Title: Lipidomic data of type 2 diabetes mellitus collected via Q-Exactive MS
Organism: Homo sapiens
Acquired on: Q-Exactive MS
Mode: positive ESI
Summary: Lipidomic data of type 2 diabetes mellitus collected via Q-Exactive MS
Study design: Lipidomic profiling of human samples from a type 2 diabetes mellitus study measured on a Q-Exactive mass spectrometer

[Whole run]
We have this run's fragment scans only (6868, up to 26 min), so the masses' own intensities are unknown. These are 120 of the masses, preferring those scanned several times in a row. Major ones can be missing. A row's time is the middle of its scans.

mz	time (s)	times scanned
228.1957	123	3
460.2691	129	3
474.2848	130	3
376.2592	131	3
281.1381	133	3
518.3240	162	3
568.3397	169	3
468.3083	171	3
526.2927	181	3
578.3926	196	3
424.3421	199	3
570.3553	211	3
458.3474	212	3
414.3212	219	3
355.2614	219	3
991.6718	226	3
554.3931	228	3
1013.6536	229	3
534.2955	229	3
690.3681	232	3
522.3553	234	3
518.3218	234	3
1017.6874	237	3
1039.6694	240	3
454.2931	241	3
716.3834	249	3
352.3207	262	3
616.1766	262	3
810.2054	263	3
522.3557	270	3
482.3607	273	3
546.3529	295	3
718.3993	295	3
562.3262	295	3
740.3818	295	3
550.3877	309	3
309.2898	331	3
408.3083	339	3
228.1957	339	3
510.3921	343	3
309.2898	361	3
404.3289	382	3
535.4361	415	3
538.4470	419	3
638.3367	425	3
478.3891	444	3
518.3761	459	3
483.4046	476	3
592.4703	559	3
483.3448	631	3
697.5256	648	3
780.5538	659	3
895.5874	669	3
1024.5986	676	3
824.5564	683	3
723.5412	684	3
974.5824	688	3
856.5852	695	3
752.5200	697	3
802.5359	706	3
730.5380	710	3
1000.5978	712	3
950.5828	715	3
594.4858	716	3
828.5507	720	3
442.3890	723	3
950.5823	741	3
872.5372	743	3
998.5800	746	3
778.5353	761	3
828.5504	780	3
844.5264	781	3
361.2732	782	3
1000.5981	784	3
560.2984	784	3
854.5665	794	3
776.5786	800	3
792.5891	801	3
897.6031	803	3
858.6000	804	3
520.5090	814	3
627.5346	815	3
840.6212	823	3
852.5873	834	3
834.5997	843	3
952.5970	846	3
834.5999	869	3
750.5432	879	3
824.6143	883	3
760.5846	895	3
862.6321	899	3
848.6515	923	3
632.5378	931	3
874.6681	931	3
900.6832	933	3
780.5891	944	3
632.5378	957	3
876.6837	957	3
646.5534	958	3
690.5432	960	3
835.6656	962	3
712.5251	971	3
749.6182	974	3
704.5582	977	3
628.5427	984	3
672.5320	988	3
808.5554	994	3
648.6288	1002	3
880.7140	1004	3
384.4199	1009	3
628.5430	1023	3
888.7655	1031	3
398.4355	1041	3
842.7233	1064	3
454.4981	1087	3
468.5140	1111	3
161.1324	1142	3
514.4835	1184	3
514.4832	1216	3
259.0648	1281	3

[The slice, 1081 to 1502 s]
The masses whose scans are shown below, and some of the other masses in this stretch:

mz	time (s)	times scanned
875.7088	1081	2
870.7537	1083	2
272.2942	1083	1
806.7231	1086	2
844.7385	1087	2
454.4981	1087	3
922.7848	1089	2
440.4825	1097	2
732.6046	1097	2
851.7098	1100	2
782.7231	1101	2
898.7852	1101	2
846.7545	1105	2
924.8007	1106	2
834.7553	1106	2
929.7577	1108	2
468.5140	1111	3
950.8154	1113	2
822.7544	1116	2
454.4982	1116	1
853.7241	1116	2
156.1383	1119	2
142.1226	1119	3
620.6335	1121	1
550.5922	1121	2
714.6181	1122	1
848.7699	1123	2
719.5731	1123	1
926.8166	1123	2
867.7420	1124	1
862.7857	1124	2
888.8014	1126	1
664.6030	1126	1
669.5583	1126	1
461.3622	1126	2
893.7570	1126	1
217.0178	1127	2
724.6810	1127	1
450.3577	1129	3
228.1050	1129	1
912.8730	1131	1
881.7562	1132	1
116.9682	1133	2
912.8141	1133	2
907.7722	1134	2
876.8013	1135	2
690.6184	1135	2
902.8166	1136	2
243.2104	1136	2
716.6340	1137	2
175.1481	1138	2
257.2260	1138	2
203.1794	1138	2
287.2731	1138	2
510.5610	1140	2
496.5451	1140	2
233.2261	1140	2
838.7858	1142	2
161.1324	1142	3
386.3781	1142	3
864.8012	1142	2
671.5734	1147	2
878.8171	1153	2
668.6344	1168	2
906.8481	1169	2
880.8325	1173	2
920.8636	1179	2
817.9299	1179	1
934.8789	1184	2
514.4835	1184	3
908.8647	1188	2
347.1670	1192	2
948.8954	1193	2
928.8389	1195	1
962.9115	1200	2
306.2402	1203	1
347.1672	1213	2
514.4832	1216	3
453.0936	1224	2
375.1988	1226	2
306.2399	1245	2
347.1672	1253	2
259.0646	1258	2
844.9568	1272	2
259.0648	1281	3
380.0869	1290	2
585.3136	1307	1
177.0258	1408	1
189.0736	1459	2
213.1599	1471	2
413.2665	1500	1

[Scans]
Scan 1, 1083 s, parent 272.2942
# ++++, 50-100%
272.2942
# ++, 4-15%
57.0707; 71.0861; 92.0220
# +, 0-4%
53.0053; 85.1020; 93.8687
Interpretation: Tentative composition C17H38NO+. Possibly formed in the source. Confidence 0.90.
Peak assignments: m/z 57.0707 C4H9+; m/z 71.0861 C5H11+; m/z 85.1020 C6H13+; m/z 272.2942 precursor

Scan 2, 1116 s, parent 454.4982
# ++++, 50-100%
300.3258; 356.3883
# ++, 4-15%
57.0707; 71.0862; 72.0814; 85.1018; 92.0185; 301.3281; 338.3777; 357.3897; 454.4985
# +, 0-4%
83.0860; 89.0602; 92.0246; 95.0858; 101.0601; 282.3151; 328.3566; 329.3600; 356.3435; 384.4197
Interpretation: Ion formula C30H64NO+; adduct and structure open.

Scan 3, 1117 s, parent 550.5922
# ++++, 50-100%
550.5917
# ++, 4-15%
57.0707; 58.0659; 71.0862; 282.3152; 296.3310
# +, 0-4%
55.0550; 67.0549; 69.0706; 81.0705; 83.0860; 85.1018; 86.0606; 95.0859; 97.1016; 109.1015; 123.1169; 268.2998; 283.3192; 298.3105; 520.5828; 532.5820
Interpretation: Ion formula C37H76NO+; adduct and structure open. Confidence 0.92.
Peak assignments: m/z 55.0550 C4H7+; m/z 57.0707 C4H9+; m/z 58.0659 C3H8N+; m/z 67.0549 C5H7+; m/z 69.0706 C5H9+; m/z 71.0862 C5H11+; m/z 81.0705 C6H9+; m/z 83.0860 C6H11+; m/z 85.1018 C6H13+; m/z 86.0606 C4H8NO+; m/z 95.0859 C7H11+; m/z 97.1016 C7H13+; m/z 109.1015 C8H13+; m/z 123.1169 C9H15+; m/z 268.2998 C18H38N+; m/z 298.3105 C19H40NO+; m/z 520.5828 C36H74N+; m/z 532.5820 C37H74N+; m/z 550.5917 precursor

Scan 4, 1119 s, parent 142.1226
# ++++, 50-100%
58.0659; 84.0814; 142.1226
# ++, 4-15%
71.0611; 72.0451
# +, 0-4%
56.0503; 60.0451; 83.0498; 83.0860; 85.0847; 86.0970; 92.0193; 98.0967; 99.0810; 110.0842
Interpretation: Ion C8H16NO+, likely [M+H]+ of C8H15NO; structure open. Confidence 0.72.
Peak assignments: m/z 58.0659 C3H8N+; m/z 72.0451 C3H6NO+; m/z 84.0814 C5H10N+; m/z 142.1226 precursor

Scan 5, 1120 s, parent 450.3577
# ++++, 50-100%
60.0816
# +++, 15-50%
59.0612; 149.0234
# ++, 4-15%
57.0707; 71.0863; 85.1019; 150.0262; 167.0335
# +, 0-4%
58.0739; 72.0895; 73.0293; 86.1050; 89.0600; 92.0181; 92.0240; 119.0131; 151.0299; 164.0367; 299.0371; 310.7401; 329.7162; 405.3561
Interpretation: By mass alone: 149.0234 C8H5O3+, 85.1019 C6H13+, 71.0863 C5H11+. Possible markers: 149.0234 (phthalate). No confident formula. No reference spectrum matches.

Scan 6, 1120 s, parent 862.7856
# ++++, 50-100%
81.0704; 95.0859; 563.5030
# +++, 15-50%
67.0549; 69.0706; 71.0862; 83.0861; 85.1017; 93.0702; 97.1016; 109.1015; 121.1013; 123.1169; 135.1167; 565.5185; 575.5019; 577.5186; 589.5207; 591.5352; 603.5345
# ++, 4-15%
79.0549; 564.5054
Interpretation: triacylglycerol; TG 51:2; C54H100O6; [M+NH4]+. Only the total of carbons and double bonds is known.
Peak assignments: m/z 67.0549 C5H7+; m/z 69.0706 C5H9+; m/z 71.0862 C5H11+; m/z 79.0549 C6H7+; m/z 81.0704 C6H9+; m/z 83.0861 C6H11+; m/z 85.1017 C6H13+; m/z 93.0702 C7H9+; m/z 95.0859 C7H11+; m/z 97.1016 C7H13+; m/z 109.1015 C8H13+; m/z 121.1013 C9H13+; m/z 123.1169 C9H15+; m/z 135.1167 C10H15+; m/z 589.5207 C38H69O4+; m/z 591.5352 C38H71O4+; m/z 603.5345 C39H71O4+

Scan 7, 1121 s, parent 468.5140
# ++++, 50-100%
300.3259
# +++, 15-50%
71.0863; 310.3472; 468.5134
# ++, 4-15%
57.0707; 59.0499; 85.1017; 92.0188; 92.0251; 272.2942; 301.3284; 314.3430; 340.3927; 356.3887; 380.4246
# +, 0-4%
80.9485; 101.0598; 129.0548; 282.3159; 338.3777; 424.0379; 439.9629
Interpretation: Ion formula C31H66NO+; adduct and structure open.

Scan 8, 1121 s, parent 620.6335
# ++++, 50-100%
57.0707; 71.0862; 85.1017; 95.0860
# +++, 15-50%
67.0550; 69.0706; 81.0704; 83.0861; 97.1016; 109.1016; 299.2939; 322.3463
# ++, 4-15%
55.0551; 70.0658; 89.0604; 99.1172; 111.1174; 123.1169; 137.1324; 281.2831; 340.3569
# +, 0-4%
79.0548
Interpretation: By mass alone: 137.1324 C10H17+, 123.1169 C9H15+, 111.1174 C8H15+, 109.1016 C8H13+, 99.1172 C7H15+, 97.1016 C7H13+, 95.0860 C7H11+, 89.0604 C4H9O2+, 85.1017 C6H13+, 83.0861 C6H11+, 81.0704 C6H9+, 71.0862 C5H11+, 69.0706 C5H9+, 67.0550 C5H7+. No confident formula. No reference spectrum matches.

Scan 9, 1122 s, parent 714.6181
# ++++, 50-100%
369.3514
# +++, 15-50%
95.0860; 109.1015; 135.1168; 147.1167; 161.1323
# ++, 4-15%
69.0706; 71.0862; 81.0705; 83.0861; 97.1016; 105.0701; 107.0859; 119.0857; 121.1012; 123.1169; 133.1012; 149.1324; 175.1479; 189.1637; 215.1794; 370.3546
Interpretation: Lipid: CE 22:6 (C49H76O2, [M+NH4]+).
Peak assignments: m/z 69.0706 C5H9+; m/z 71.0862 C5H11+; m/z 81.0705 C6H9+; m/z 83.0861 C6H11+; m/z 95.0860 C7H11+; m/z 97.1016 C7H13+; m/z 105.0701 C8H9+; m/z 107.0859 C8H11+; m/z 109.1015 C8H13+; m/z 119.0857 C9H11+; m/z 121.1012 C9H13+; m/z 123.1169 C9H15+; m/z 133.1012 C10H13+; m/z 135.1168 C10H15+; m/z 147.1167 C11H15+; m/z 149.1324 C11H17+; m/z 161.1323 C12H17+; m/z 175.1479 C13H19+; m/z 189.1637 C14H21+; m/z 215.1794 C16H23+; m/z 369.3514 C27H45+

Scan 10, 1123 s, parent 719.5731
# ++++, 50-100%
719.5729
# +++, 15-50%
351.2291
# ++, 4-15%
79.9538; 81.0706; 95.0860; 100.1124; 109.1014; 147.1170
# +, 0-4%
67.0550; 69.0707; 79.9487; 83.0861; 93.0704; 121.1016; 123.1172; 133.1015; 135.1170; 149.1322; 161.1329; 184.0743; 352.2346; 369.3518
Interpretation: Elutes with scan 9, and together they fit one molecule, C49H76O2, as [M+NH4]+ there and [M+Na]+ here. The ion is then C49H76NaO2+.
Peak assignments: m/z 67.0550 C5H7+; m/z 81.0706 C6H9+; m/z 83.0861 C6H11+; m/z 93.0704 C7H9+; m/z 95.0860 C7H11+; m/z 109.1014 C8H13+; m/z 121.1016 C9H13+; m/z 123.1172 C9H15+; m/z 133.1015 C10H13+; m/z 135.1170 C10H15+; m/z 147.1170 C11H15+; m/z 149.1322 C11H17+; m/z 161.1329 C12H17+; m/z 369.3518 C27H45+; m/z 719.5729 precursor

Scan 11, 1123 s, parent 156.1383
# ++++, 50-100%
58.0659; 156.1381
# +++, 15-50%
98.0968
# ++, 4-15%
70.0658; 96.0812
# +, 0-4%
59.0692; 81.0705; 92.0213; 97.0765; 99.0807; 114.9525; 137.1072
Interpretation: Tentatively Triacetonamine, CC1(C)CC(=O)CC(C)(C)N1 (C9H17NO, [M+H]+). Confidence 0.66.
Peak assignments: m/z 58.0659 C3H8N+; m/z 70.0658 C4H8N+; m/z 96.0812 C6H10N+; m/z 98.0968 C6H12N+; m/z 156.1381 precursor
Possible structures for C9H17NO [M+H]+ (probability): Triacetonamine, CC1(C)CC(=O)CC(C)(C)N1: 66%; other: 34%

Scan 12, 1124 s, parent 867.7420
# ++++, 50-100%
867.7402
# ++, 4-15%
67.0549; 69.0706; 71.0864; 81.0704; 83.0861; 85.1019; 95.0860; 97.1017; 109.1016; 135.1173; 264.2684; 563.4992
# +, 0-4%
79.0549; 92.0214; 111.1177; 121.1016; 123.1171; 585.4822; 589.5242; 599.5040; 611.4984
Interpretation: Comes out with scan 6, and the two masses fit one molecule, C54H100O6, as [M+NH4]+ there and [M+Na]+ here. So this ion is probably C54H100NaO6+.
Peak assignments: m/z 67.0549 C5H7+; m/z 69.0706 C5H9+; m/z 71.0864 C5H11+; m/z 79.0549 C6H7+; m/z 81.0704 C6H9+; m/z 83.0861 C6H11+; m/z 85.1019 C6H13+; m/z 95.0860 C7H11+; m/z 97.1017 C7H13+; m/z 109.1016 C8H13+; m/z 111.1177 C8H15+; m/z 121.1016 C9H13+; m/z 123.1171 C9H15+; m/z 135.1173 C10H15+; m/z 867.7402 precursor

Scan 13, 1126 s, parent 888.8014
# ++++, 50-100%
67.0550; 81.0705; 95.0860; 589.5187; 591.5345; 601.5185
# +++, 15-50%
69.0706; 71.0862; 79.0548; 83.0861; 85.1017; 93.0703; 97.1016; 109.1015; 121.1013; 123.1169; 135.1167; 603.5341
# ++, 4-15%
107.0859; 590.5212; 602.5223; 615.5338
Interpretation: triacylglycerol; TG 53:3; C56H102O6; [M+NH4]+.
Peak assignments: m/z 67.0550 C5H7+; m/z 69.0706 C5H9+; m/z 71.0862 C5H11+; m/z 79.0548 C6H7+; m/z 81.0705 C6H9+; m/z 83.0861 C6H11+; m/z 85.1017 C6H13+; m/z 93.0703 C7H9+; m/z 95.0860 C7H11+; m/z 97.1016 C7H13+; m/z 107.0859 C8H11+; m/z 109.1015 C8H13+; m/z 121.1013 C9H13+; m/z 123.1169 C9H15+; m/z 135.1167 C10H15+; m/z 591.5345 C38H71O4+

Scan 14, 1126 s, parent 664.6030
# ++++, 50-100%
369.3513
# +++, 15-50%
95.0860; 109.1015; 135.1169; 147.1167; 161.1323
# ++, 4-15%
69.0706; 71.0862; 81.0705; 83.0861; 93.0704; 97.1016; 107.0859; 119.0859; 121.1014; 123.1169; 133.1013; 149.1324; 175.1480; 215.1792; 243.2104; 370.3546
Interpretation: Level 3: CE 18:3 | C45H74O2 | [M+NH4]+. Double-bond position and branching are not determined.
Peak assignments: m/z 69.0706 C5H9+; m/z 71.0862 C5H11+; m/z 81.0705 C6H9+; m/z 83.0861 C6H11+; m/z 93.0704 C7H9+; m/z 95.0860 C7H11+; m/z 97.1016 C7H13+; m/z 107.0859 C8H11+; m/z 109.1015 C8H13+; m/z 119.0859 C9H11+; m/z 121.1014 C9H13+; m/z 123.1169 C9H15+; m/z 133.1013 C10H13+; m/z 135.1169 C10H15+; m/z 147.1167 C11H15+; m/z 149.1324 C11H17+; m/z 161.1323 C12H17+; m/z 175.1480 C13H19+; m/z 215.1792 C16H23+

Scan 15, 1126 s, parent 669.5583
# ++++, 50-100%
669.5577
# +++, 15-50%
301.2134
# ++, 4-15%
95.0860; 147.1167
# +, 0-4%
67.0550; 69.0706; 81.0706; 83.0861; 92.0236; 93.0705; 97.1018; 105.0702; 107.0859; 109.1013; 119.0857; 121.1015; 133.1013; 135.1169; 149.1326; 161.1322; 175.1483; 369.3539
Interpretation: Comes out with scan 14, and together they fit one molecule, C45H74O2, as [M+NH4]+ there and [M+Na]+ here. So this ion is probably C45H74NaO2+.
Peak assignments: m/z 67.0550 C5H7+; m/z 69.0706 C5H9+; m/z 81.0706 C6H9+; m/z 83.0861 C6H11+; m/z 93.0705 C7H9+; m/z 95.0860 C7H11+; m/z 97.1018 C7H13+; m/z 105.0702 C8H9+; m/z 107.0859 C8H11+; m/z 109.1013 C8H13+; m/z 119.0857 C9H11+; m/z 121.1015 C9H13+; m/z 133.1013 C10H13+; m/z 135.1169 C10H15+; m/z 147.1167 C11H15+; m/z 149.1326 C11H17+; m/z 161.1322 C12H17+; m/z 175.1483 C13H19+; m/z 369.3539 C27H45+; m/z 669.5577 precursor

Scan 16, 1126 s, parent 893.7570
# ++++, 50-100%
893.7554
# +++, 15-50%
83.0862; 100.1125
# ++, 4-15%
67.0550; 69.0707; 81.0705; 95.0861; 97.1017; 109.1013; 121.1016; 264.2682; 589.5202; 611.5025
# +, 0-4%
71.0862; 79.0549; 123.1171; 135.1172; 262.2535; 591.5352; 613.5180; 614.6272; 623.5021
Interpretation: Comes out with scan 13, and together they fit one molecule, C56H102O6, as [M+NH4]+ there and [M+Na]+ here. The ion is then C56H102NaO6+.
Peak assignments: m/z 67.0550 C5H7+; m/z 69.0707 C5H9+; m/z 71.0862 C5H11+; m/z 79.0549 C6H7+; m/z 81.0705 C6H9+; m/z 83.0862 C6H11+; m/z 95.0861 C7H11+; m/z 97.1017 C7H13+; m/z 109.1013 C8H13+; m/z 121.1016 C9H13+; m/z 123.1171 C9H15+; m/z 135.1172 C10H15+; m/z 611.5025 C38H68NaO4+; m/z 613.5180 C38H70NaO4+; m/z 623.5021 C39H68NaO4+; m/z 893.7554 precursor

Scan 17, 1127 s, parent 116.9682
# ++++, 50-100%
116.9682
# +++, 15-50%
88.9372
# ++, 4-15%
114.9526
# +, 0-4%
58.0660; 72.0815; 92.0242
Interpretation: Likely inorganic or metal-containing ion. Confidence 0.80.

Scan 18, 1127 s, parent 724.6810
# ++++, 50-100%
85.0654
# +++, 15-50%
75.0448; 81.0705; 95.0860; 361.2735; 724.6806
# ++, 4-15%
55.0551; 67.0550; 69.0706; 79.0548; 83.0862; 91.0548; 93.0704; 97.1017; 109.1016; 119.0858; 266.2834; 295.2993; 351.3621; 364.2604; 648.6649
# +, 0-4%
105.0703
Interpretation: Tentative composition C45H90NO5+. Confidence 0.83.
Peak assignments: m/z 55.0551 C4H7+; m/z 67.0550 C5H7+; m/z 69.0706 C5H9+; m/z 75.0448 C3H7O2+; m/z 79.0548 C6H7+; m/z 81.0705 C6H9+; m/z 83.0862 C6H11+; m/z 85.0654 C5H9O+; m/z 91.0548 C7H7+; m/z 93.0704 C7H9+; m/z 95.0860 C7H11+; m/z 97.1017 C7H13+; m/z 109.1016 C8H13+; m/z 119.0858 C9H11+; m/z 351.3621 C24H47O+; m/z 724.6806 precursor

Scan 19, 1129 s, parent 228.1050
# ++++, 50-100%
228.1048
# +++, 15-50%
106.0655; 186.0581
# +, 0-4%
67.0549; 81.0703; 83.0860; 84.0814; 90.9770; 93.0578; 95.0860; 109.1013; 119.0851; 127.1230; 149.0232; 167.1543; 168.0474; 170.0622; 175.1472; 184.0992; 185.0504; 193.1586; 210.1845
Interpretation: Tentative composition C11H18NO2S+. The call may need more than this one scan. Confidence 0.79.
Peak assignments: m/z 67.0549 C5H7+; m/z 81.0703 C6H9+; m/z 83.0860 C6H11+; m/z 95.0860 C7H11+; m/z 106.0655 C7H8N+; m/z 109.1013 C8H13+; m/z 168.0474 C8H10NOS+; m/z 185.0504 C8H11NO2S+•; m/z 186.0581 C8H12NO2S+; m/z 228.1048 precursor

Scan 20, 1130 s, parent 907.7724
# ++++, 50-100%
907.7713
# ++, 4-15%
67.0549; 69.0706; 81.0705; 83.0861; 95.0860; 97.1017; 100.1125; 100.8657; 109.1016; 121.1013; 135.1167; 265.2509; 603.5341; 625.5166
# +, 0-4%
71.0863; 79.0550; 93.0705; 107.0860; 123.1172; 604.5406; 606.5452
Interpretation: Ion C57H104NaO6+, likely [M+Na]+ of C57H104O6; structure open. Confidence 0.92. Class: Glycerolipids.
Peak assignments: m/z 67.0549 C5H7+; m/z 69.0706 C5H9+; m/z 71.0863 C5H11+; m/z 79.0550 C6H7+; m/z 81.0705 C6H9+; m/z 83.0861 C6H11+; m/z 93.0705 C7H9+; m/z 95.0860 C7H11+; m/z 97.1017 C7H13+; m/z 107.0860 C8H11+; m/z 109.1016 C8H13+; m/z 121.1013 C9H13+; m/z 123.1172 C9H15+; m/z 135.1167 C10H15+; m/z 265.2509 C16H34NaO+; m/z 603.5341 C37H72NaO4+; m/z 625.5166 C39H70NaO4+; m/z 907.7713 precursor

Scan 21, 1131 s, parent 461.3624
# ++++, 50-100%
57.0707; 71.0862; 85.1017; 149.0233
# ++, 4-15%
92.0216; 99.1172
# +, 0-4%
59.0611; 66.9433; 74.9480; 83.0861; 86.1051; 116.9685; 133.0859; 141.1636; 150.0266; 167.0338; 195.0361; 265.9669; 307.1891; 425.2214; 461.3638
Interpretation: Tentatively CC(C)CCCCCCCCOC(=O)c1ccccc1C(=O)OCCCCCCCC(C)C or a related isomer (C29H48O4, [M+H]+). Confidence 0.51. Class: Benzene and substituted derivatives.
Peak assignments: m/z 57.0707 C4H9+; m/z 71.0862 C5H11+; m/z 85.1017 C6H13+; m/z 99.1172 C7H15+; m/z 149.0233 C8H5O3+; m/z 461.3638 precursor
Possible structures for C29H48O4 [M+H]+ (probability): CC(C)CCCCCCCCOC(=O)c1ccccc1C(=O)OCCCCCCCC(C)C: 16%; 1-O-decyl 2-O-undecyl benzene-1,2-dicarboxylate, CCCCCCCCCCCOC(=O)c1ccccc1C(=O)OCCCCCCCCCC: 8%; CC(C)CCCCCCCCCCOC(=O)c1ccccc1C(=O)OCCCCCC(C)C: 5%; 1-O-decyl 2-O-(9-methyldecyl) benzene-1,2-dicarboxylate, CCCCCCCCCCOC(=O)c1ccccc1C(=O)OCCCCCCCCC(C)C: 4%; 2-O-(8-methylnonyl) 1-O-undecyl benzene-1,2-dicarboxylate, CCCCCCCCCCCOC(=O)c1ccccc1C(=O)OCCCCCCCC(C)C: 3%; other: 64%

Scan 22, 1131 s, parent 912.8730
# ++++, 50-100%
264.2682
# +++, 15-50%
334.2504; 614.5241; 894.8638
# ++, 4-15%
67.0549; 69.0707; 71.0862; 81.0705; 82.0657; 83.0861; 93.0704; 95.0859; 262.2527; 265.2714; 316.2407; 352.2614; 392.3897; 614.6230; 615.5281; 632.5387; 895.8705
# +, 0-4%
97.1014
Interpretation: Tentative composition C60H114NO4+.

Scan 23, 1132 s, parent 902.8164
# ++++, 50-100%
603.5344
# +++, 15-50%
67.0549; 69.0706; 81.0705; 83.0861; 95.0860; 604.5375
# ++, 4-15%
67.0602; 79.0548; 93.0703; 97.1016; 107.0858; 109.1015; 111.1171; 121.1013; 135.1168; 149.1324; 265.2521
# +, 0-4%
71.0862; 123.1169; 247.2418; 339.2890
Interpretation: Comes out with scan 20, and the two masses fit one molecule, C57H104O6, as [M+Na]+ there and [M+NH4]+ here. triacylglycerol; TG 54:3; C57H104O6; [M+NH4]+.
Peak assignments: m/z 67.0549 C5H7+; m/z 69.0706 C5H9+; m/z 79.0548 C6H7+; m/z 81.0705 C6H9+; m/z 83.0861 C6H11+; m/z 93.0703 C7H9+; m/z 95.0860 C7H11+; m/z 97.1016 C7H13+; m/z 107.0858 C8H11+; m/z 109.1015 C8H13+; m/z 111.1171 C8H15+; m/z 121.1013 C9H13+; m/z 135.1168 C10H15+; m/z 149.1324 C11H17+; m/z 603.5344 C39H71O4+

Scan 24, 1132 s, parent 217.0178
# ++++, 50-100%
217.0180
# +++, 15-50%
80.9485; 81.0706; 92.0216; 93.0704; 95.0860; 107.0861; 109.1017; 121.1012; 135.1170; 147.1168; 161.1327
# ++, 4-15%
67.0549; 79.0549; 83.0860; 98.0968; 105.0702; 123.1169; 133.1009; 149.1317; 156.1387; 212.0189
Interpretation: Likely inorganic or metal-containing ion. This scan alone may not settle the call. Confidence 0.78.

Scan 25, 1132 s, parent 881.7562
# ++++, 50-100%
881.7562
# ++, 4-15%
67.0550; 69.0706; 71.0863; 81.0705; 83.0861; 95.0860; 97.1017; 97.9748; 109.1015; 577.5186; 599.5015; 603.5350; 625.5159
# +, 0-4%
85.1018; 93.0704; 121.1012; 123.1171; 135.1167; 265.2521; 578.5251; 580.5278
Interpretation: Ion C55H102NaO6+, likely [M+Na]+ of C55H102O6; structure open. Confidence 0.90. Class: Glycerolipids.
Peak assignments: m/z 67.0550 C5H7+; m/z 69.0706 C5H9+; m/z 71.0863 C5H11+; m/z 81.0705 C6H9+; m/z 83.0861 C6H11+; m/z 85.1018 C6H13+; m/z 93.0704 C7H9+; m/z 95.0860 C7H11+; m/z 97.1017 C7H13+; m/z 109.1015 C8H13+; m/z 121.1012 C9H13+; m/z 123.1171 C9H15+; m/z 135.1167 C10H15+; m/z 577.5186 C35H70NaO4+; m/z 599.5015 C37H68NaO4+; m/z 881.7562 precursor

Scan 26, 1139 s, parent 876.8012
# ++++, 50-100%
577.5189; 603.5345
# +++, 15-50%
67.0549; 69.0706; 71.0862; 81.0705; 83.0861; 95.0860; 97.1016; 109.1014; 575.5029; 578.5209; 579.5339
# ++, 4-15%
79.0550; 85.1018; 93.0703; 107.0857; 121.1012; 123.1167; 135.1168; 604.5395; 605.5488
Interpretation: Comes out with scan 25, and together they fit one molecule, C55H102O6, as [M+Na]+ there and [M+NH4]+ here. Lipid: TG 52:2 (C55H102O6, [M+NH4]+).
Peak assignments: m/z 67.0549 C5H7+; m/z 69.0706 C5H9+; m/z 71.0862 C5H11+; m/z 79.0550 C6H7+; m/z 81.0705 C6H9+; m/z 83.0861 C6H11+; m/z 85.1018 C6H13+; m/z 93.0703 C7H9+; m/z 95.0860 C7H11+; m/z 97.1016 C7H13+; m/z 107.0857 C8H11+; m/z 109.1014 C8H13+; m/z 121.1012 C9H13+; m/z 123.1167 C9H15+; m/z 135.1168 C10H15+; m/z 577.5189 C37H69O4+; m/z 603.5345 C39H71O4+

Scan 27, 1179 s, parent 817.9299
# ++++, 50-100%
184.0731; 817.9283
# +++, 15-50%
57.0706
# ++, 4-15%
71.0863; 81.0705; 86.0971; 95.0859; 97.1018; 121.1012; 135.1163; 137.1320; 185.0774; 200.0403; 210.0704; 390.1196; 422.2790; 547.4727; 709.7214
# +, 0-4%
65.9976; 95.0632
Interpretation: By mass alone: 121.1012 C9H13+, 97.1018 C7H13+, 95.0859 C7H11+, 86.0971 C5H12N+, 81.0705 C6H9+, 71.0863 C5H11+, 57.0706 C4H9+. No confident formula. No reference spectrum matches.

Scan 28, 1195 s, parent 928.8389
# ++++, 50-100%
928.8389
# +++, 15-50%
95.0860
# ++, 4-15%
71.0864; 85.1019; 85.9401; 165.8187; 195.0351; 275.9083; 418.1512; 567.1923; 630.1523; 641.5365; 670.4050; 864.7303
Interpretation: Tentative composition C60H111O6+. What was isolated is the M+1 isotope of that ion.

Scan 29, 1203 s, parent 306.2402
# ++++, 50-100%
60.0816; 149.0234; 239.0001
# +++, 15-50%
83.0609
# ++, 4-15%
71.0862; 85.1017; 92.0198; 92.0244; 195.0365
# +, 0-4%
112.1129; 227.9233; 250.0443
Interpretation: By mass alone: 92.0244 C4H2N3+, 85.1017 C6H13+, 83.0609 C4H7N2+, 71.0862 C5H11+. No confident formula. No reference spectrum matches.

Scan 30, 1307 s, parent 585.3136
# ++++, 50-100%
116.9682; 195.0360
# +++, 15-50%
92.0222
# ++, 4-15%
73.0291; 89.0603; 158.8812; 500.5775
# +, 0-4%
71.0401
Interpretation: By mass alone: 89.0603 C4H9O2+, 73.0291 C3H5O2+. No confident formula. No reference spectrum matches.

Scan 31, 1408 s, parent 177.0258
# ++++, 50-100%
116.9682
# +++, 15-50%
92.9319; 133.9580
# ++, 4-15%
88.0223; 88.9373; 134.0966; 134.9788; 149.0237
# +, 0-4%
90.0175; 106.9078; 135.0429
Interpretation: Likely inorganic or metal-containing ion. Confidence 0.80.

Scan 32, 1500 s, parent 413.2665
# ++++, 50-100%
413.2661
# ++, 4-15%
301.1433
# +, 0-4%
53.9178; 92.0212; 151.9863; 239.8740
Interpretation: Ion C24H38NaO4+, likely [M+Na]+ of C24H38O4; structure open.

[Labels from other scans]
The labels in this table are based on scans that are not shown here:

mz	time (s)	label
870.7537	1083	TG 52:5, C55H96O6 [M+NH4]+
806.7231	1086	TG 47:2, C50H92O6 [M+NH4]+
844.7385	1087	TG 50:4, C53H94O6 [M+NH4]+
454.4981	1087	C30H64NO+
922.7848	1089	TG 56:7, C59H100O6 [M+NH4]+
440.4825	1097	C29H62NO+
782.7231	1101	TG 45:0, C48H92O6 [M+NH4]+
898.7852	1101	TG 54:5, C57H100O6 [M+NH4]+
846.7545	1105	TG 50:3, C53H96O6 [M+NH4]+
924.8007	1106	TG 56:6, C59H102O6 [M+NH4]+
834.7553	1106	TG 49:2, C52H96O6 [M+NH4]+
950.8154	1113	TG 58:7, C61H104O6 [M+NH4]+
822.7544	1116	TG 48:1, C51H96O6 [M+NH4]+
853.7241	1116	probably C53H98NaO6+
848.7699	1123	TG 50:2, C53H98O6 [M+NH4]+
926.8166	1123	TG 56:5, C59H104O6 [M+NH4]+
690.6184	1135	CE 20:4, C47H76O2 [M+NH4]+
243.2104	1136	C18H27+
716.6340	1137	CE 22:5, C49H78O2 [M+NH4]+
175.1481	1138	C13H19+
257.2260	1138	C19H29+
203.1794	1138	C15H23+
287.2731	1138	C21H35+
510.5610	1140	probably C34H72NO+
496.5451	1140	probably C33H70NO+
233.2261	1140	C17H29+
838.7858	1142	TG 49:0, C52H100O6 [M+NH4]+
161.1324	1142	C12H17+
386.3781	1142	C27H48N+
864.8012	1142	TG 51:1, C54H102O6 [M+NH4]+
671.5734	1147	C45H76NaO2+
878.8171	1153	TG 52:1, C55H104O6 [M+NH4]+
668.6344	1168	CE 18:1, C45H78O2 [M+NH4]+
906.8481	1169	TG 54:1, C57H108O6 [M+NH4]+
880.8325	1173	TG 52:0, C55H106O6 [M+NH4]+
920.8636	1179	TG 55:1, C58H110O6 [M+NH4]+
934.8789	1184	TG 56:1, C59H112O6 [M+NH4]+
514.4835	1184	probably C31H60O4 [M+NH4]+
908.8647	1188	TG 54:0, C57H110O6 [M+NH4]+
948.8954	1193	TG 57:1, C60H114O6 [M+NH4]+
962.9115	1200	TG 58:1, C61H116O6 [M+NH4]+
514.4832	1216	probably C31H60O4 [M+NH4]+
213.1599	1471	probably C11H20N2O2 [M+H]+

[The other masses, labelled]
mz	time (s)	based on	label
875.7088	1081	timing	probably [M+Na]+ of the molecule that gives 870.7537 (TG 52:5)
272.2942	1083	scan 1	tentatively C17H38NO+
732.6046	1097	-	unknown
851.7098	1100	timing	probably [M+Na]+ of the molecule that gives 846.7545 (TG 50:3)
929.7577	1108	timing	probably [M+Na]+ of the molecule that gives 924.8007 (TG 56:6)
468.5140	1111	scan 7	probably C31H66NO+
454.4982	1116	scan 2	probably C30H64NO+
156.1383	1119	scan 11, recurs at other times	tentatively Triacetonamine, C9H17NO [M+H]+, usually a lab contaminant (perhaps background, or a peak's tail)
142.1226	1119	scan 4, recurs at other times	probably C8H15NO [M+H]+ (perhaps background, or a peak's tail)
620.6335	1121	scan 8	unknown
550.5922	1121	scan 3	C37H76NO+
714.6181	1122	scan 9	CE 22:6, C49H76O2 [M+NH4]+
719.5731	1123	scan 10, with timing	probably [M+Na]+ of the molecule that gives 714.6181 (CE 22:6)
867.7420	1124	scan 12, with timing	probably [M+Na]+ of the molecule that gives 862.7857 (TG 51:2)
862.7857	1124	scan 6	TG 51:2, C54H100O6 [M+NH4]+
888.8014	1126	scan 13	TG 53:3, C56H102O6 [M+NH4]+
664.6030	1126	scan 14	CE 18:3, C45H74O2 [M+NH4]+
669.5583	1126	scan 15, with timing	probably [M+Na]+ of the molecule that gives 664.6030 (CE 18:3)
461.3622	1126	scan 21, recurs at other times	tentatively CC(C)CCCCCCCCOC(=O)c1ccccc1C(=O)OCCCCCCCC(C)C or an isomer, C29H48O4 [M+H]+, usually a lab contaminant (perhaps background, or a peak's tail)
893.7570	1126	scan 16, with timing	probably [M+Na]+ of the molecule that gives 888.8014 (TG 53:3)
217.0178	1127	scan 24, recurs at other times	probably an inorganic or metal-containing ion (perhaps background, or a peak's tail)
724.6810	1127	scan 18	tentatively C45H90NO5+
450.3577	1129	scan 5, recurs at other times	unknown (perhaps background, or a peak's tail)
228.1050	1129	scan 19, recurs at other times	tentatively C11H18NO2S+ (perhaps background, or a peak's tail)
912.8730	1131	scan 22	tentatively C60H114NO4+
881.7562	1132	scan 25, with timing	probably [M+Na]+ of the molecule that gives 876.8013 (TG 52:2)
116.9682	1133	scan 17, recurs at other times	probably an inorganic or metal-containing ion (perhaps background, or a peak's tail)
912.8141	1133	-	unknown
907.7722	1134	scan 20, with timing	probably [M+Na]+ of the molecule that gives 902.8166 (TG 54:3)
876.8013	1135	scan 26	TG 52:2, C55H102O6 [M+NH4]+
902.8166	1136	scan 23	TG 54:3, C57H104O6 [M+NH4]+
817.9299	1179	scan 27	unknown
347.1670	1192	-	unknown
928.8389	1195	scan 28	perhaps an isotope peak of C60H111O6+
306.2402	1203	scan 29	unknown
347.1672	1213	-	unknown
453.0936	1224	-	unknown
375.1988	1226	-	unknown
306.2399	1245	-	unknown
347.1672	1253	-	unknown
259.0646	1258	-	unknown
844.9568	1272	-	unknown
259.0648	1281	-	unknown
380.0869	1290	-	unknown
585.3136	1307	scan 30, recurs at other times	unknown (perhaps background, or a peak's tail)
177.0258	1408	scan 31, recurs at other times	probably an inorganic or metal-containing ion (perhaps background, or a peak's tail)
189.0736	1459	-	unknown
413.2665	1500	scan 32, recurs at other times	probably C24H38O4 [M+Na]+ (perhaps background, or a peak's tail)

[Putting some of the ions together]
- At 1083 s, 2 masses probably come from one molecule, TG 52:5 (C55H96O6): 870.7537 [M+NH4]+ and 875.7088 [M+Na]+.
- At 1105 s, 2 masses probably come from one molecule, TG 50:3 (C53H96O6): 846.7545 [M+NH4]+ and 851.7098 [M+Na]+.
- At 1106 s, 2 masses probably come from one molecule, TG 56:6 (C59H102O6): 924.8007 [M+NH4]+ and 929.7577 [M+Na]+.
- At 1122 s, 2 masses probably come from one molecule, CE 22:6 (C49H76O2): 714.6181 [M+NH4]+ and 719.5731 [M+Na]+.
- At 1124 s, 2 masses probably come from one molecule, TG 51:2 (C54H100O6): 862.7857 [M+NH4]+ and 867.7420 [M+Na]+.
- At 1126 s, 2 masses probably come from one molecule, TG 53:3 (C56H102O6): 888.8014 [M+NH4]+ and 893.7570 [M+Na]+.
- At 1126 s, 2 masses probably come from one molecule, CE 18:3 (C45H74O2): 664.6030 [M+NH4]+ and 669.5583 [M+Na]+.
- At 1135 s, 2 masses probably come from one molecule, TG 52:2 (C55H102O6): 876.8013 [M+NH4]+ and 881.7562 [M+Na]+.
- At 1136 s, 2 masses probably come from one molecule, TG 54:3 (C57H104O6): 902.8166 [M+NH4]+ and 907.7722 [M+Na]+.